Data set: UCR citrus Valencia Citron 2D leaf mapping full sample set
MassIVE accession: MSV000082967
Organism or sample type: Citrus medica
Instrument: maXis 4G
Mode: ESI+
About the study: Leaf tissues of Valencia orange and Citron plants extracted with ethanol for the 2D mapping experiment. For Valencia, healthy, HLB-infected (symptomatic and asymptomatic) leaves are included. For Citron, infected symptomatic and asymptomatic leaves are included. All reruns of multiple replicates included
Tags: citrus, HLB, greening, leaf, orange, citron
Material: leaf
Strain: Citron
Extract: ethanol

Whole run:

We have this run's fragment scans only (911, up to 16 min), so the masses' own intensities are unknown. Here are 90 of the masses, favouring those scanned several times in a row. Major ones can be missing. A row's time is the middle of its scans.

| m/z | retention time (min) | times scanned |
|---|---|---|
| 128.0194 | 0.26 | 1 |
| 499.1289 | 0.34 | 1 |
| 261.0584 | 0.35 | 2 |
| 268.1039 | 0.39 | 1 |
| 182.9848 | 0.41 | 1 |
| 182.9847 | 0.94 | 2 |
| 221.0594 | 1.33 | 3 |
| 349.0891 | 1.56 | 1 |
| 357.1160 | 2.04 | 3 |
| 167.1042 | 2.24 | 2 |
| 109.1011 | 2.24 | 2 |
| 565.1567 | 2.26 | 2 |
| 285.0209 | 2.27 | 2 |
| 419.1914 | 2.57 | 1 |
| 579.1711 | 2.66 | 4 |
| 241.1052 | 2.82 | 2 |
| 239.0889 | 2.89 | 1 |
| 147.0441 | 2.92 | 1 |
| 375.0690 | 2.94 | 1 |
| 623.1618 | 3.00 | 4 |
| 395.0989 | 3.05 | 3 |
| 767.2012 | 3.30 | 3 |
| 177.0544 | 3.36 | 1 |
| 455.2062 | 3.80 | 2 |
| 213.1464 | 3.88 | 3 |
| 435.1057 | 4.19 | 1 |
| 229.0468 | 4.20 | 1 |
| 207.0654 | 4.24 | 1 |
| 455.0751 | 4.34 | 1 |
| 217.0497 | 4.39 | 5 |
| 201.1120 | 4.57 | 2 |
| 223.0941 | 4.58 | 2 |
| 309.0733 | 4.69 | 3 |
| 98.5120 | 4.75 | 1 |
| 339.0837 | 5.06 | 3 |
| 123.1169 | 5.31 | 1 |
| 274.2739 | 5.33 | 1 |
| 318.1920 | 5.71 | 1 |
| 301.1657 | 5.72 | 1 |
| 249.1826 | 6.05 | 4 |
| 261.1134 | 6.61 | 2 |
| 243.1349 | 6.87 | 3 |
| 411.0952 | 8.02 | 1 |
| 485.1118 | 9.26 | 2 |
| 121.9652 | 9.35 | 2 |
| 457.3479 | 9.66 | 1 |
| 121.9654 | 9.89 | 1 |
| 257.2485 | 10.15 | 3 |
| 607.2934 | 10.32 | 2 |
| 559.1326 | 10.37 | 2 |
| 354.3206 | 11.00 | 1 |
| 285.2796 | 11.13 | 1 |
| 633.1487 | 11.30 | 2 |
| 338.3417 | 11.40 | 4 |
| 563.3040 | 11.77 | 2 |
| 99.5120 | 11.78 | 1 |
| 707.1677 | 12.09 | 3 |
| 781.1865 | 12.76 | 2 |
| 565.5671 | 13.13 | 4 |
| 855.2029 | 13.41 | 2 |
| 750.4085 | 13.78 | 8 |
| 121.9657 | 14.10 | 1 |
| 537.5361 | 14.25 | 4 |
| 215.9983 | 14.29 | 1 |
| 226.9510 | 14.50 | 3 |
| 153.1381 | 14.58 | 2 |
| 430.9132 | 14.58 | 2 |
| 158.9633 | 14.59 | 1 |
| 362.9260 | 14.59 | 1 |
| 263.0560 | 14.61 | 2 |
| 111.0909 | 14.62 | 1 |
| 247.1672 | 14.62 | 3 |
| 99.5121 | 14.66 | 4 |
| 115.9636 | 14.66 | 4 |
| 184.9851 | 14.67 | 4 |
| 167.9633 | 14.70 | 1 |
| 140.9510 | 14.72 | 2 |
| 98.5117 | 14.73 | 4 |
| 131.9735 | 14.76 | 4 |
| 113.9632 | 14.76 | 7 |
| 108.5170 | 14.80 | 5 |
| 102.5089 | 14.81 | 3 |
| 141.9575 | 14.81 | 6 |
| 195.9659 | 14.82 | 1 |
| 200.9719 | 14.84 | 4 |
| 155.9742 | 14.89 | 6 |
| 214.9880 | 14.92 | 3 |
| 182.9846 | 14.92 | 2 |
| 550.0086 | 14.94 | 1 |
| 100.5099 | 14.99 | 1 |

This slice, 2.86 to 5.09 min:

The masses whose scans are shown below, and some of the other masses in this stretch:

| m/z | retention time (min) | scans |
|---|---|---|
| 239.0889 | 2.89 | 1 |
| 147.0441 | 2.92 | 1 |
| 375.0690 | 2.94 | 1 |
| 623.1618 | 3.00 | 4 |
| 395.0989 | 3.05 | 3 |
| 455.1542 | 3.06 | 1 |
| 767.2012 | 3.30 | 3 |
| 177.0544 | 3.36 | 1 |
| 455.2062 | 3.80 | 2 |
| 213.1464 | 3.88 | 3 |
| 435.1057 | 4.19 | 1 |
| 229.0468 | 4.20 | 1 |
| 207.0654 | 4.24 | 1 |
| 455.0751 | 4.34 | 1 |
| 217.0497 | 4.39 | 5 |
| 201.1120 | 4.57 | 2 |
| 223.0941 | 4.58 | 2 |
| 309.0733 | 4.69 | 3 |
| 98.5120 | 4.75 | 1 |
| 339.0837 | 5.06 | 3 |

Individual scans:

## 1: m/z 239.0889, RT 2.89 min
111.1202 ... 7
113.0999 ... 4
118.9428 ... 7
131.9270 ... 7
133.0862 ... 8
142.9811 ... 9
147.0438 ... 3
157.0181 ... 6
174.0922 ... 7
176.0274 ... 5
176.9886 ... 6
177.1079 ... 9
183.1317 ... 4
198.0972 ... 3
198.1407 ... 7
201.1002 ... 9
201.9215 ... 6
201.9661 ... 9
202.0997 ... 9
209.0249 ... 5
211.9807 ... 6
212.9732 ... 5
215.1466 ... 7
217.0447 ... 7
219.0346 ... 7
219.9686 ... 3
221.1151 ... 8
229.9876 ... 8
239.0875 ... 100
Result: The ion is C10H16NaO5+. This ion alone may not settle the call.

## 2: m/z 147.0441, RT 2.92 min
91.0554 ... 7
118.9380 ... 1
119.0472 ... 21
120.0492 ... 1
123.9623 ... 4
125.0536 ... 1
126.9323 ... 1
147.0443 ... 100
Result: The ion is C9H7O2+. A better scan would help confirm this.

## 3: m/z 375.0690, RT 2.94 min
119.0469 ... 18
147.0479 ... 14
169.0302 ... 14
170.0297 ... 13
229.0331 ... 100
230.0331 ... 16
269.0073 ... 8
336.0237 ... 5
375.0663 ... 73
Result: Ion C16H16NaO9+, likely [M+Na]+ of C16H16O9; structure open.
Chance of each structure for C16H16O9 [M+Na]+: COC(=O)CC(C(=O)O)C(OC(=O)C=Cc1ccc(O)cc1)C(=O)O (0.16); COC(=O)C(CC(=O)O)C(OC(=O)C=Cc1ccc(O)cc1)C(=O)O (in silico) (0.05); not listed (0.79)

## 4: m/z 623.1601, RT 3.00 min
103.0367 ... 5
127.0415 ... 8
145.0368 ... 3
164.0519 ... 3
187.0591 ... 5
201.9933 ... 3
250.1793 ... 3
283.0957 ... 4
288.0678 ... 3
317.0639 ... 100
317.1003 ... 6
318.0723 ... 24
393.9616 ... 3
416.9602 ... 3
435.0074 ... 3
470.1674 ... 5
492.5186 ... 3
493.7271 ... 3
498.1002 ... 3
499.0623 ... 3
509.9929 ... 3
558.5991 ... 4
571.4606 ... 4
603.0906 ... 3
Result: Ion C28H31O16+, likely [M+H]+ of C28H30O16; structure open.

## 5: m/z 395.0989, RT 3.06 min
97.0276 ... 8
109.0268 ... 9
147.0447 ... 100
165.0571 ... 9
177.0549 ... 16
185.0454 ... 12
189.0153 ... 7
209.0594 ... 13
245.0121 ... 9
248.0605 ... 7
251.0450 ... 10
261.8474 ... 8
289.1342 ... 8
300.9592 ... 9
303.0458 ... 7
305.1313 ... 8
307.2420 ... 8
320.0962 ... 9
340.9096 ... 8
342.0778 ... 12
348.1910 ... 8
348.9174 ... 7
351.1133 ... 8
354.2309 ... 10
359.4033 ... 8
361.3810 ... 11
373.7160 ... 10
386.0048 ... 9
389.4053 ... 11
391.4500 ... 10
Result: Ion C18H19O10+, likely [M+H-H2O]+ of C18H20O11; structure open. A better scan would help confirm this.

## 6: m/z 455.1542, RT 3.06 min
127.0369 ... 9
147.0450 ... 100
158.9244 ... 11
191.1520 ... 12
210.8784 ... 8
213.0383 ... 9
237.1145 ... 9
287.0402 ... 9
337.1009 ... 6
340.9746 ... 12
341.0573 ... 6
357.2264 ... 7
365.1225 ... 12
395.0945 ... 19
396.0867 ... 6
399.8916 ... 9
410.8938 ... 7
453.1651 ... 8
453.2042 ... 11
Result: Ion C21H27O11+, likely [M+H]+ of C21H26O11; structure open. A better scan would help confirm this.

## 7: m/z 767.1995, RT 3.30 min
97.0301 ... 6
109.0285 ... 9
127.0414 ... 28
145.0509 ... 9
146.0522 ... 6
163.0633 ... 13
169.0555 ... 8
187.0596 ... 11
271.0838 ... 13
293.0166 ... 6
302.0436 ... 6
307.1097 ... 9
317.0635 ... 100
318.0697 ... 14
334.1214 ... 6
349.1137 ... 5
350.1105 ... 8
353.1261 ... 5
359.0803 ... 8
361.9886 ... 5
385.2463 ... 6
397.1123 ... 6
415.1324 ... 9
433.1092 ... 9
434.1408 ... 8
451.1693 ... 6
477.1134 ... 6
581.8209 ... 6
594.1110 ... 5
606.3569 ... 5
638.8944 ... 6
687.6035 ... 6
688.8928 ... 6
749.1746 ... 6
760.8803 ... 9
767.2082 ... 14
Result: Best ion formula, uncertain: C34H39O20+.

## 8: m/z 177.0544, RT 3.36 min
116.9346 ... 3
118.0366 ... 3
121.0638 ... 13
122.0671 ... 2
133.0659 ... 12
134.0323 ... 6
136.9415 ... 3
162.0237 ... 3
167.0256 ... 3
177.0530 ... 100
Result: The ion is C10H9O3+. A better scan would help confirm this.

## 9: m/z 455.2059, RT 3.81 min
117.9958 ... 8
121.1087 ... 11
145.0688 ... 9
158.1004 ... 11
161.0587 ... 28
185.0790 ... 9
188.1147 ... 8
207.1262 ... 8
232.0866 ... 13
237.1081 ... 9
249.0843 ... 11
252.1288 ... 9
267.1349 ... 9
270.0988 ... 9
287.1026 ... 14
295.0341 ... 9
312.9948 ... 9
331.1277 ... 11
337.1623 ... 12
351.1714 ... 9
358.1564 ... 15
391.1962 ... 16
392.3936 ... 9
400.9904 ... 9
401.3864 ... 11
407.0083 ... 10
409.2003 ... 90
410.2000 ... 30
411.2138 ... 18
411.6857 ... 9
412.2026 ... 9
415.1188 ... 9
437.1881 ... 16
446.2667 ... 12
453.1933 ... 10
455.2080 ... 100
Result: Losses from the precursor: CO2 to 411.2138, CH2O2 to 409.2003. Best ion formula, uncertain: C26H31O7+.

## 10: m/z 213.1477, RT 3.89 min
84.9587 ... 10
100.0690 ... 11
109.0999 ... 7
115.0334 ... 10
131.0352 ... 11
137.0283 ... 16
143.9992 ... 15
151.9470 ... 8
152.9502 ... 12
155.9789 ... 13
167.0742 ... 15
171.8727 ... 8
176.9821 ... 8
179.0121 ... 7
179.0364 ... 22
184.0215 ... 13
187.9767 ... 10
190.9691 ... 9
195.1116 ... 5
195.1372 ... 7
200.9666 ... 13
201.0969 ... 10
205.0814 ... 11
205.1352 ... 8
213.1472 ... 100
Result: Losses from the precursor: H2O to 195.1372. Best ion formula, uncertain: C12H21O3+. A better scan would help confirm this. Much of the strong signal is not assigned to this ion.

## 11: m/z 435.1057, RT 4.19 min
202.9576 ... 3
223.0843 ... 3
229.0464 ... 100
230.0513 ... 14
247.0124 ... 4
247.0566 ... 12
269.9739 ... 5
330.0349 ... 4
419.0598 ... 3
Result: Peaks explained: 247.0566 C11H12NaO5+, 229.0464 C11H10NaO4+. The ion is C22H20NaO8+.

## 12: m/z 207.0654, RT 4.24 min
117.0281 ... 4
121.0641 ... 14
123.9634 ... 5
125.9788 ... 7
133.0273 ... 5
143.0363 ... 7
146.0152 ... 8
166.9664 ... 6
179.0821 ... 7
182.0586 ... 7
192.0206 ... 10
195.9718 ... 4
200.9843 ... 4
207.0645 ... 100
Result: Losses from the precursor: C3H2O3 to 121.0641. The ion is C11H11O4+. A better scan would help confirm this.

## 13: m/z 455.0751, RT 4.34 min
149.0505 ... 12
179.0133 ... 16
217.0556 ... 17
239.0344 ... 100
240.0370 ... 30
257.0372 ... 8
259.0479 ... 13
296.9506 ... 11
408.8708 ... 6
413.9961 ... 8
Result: The ion is C24H16NaO8+.

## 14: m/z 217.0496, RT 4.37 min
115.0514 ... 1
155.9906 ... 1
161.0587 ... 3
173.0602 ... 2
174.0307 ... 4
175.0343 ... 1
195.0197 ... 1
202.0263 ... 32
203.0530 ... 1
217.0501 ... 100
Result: Tentatively Isobergaptene, COc1cc2occc2c2oc(=O)ccc12 or a related isomer (C12H8O4, [M+H]+). A better scan would help confirm this.

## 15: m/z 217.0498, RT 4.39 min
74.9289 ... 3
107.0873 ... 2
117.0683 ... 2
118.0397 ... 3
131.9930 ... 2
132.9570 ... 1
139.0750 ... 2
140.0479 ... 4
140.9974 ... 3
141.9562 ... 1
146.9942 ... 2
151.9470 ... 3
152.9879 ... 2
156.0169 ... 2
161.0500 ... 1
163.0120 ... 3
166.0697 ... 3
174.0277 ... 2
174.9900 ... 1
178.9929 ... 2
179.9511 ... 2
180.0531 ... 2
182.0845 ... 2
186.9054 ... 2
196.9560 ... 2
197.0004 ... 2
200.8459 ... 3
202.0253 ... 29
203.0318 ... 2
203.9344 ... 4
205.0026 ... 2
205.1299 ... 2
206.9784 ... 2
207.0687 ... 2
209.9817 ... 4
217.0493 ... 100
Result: The ion is C12H9O4+.
Chance of each structure for C12H8O4 [M+H]+: Bergapten, COc1c2ccoc2cc2oc(=O)ccc12 (0.10); 4-methoxyfuro[2,3-g]isochromen-5-one, COc1c2ccoc2cc2ccoc(=O)c12 (0.09); 4-methoxyfuro[2,3-f][1]benzofuran-8-carbaldehyde, COc1c2ccoc2c(C=O)c2ccoc12 (0.09); 4-methoxyfuro[2,3-f]chromen-7-one, COc1cc2oc(=O)ccc2c2occc12 (0.08); Isobergaptene, COc1cc2occc2c2oc(=O)ccc12 (0.05); not listed (0.59)

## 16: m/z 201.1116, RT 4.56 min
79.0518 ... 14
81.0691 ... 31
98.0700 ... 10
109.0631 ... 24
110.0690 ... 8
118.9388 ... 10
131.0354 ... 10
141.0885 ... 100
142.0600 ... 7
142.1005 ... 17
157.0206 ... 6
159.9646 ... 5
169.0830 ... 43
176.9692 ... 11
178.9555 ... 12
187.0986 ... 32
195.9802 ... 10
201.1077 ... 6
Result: The ion is C10H17O4+. A better scan would help confirm this. Much of the strong signal is not assigned to this ion.

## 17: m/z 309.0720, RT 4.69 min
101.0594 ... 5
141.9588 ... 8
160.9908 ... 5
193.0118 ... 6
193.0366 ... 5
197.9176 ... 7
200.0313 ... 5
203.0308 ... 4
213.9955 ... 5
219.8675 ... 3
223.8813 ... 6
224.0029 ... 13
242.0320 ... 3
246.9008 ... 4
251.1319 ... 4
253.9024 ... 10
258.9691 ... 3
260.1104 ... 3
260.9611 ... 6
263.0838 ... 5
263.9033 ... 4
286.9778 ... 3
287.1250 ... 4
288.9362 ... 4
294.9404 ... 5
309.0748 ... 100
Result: Best ion formula, uncertain: C16H14NaO5+. A better scan would help confirm this.

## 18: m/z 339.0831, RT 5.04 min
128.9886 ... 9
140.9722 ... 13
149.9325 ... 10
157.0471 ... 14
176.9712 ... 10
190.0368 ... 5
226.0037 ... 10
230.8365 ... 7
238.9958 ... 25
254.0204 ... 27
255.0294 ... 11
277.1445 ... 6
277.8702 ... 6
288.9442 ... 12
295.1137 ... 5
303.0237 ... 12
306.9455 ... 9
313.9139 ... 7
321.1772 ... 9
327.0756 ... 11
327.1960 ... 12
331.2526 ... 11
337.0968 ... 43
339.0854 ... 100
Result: Best ion formula, uncertain: C17H16NaO6+.

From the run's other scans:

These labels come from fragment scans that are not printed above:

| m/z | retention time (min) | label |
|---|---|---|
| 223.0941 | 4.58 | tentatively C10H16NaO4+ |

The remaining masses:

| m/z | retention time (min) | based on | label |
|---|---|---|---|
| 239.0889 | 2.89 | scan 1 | probably C10H16NaO5+ |
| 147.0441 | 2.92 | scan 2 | probably C9H7O2+ |
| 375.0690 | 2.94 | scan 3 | probably C16H16O9 [M+Na]+ |
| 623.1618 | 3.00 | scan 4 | probably C28H30O16 [M+H]+ |
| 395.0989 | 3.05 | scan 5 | probably C18H20O11 [M+H-H2O]+ |
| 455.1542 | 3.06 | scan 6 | probably C21H26O11 [M+H]+ |
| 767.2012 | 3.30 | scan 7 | tentatively C34H39O20+ |
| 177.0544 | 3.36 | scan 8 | probably C10H9O3+ |
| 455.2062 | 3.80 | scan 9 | tentatively C26H31O7+ |
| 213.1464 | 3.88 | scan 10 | tentatively C12H21O3+ (the spectrum may be mixed) |
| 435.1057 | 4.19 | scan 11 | C22H20NaO8+ |
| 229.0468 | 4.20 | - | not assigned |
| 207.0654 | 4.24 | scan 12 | probably C11H11O4+ |
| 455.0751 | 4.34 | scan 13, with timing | probably [2M+Na]+ of the molecule that gives 217.0497 (tentatively Isobergaptene or an isomer) |
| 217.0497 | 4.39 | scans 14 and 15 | tentatively Isobergaptene or an isomer, C12H8O4 [M+H]+ |
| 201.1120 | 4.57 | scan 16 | probably C10H17O4+ (the spectrum may be mixed) |
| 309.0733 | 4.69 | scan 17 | tentatively C16H14NaO5+ |
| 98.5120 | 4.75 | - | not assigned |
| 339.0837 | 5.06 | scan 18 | tentatively C17H16NaO6+ |

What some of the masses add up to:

- At 4.39 min, 2 masses probably come from one molecule, tentatively Isobergaptene or an isomer (C12H8O4): 217.0497 [M+H]+ and 455.0751 [2M+Na]+.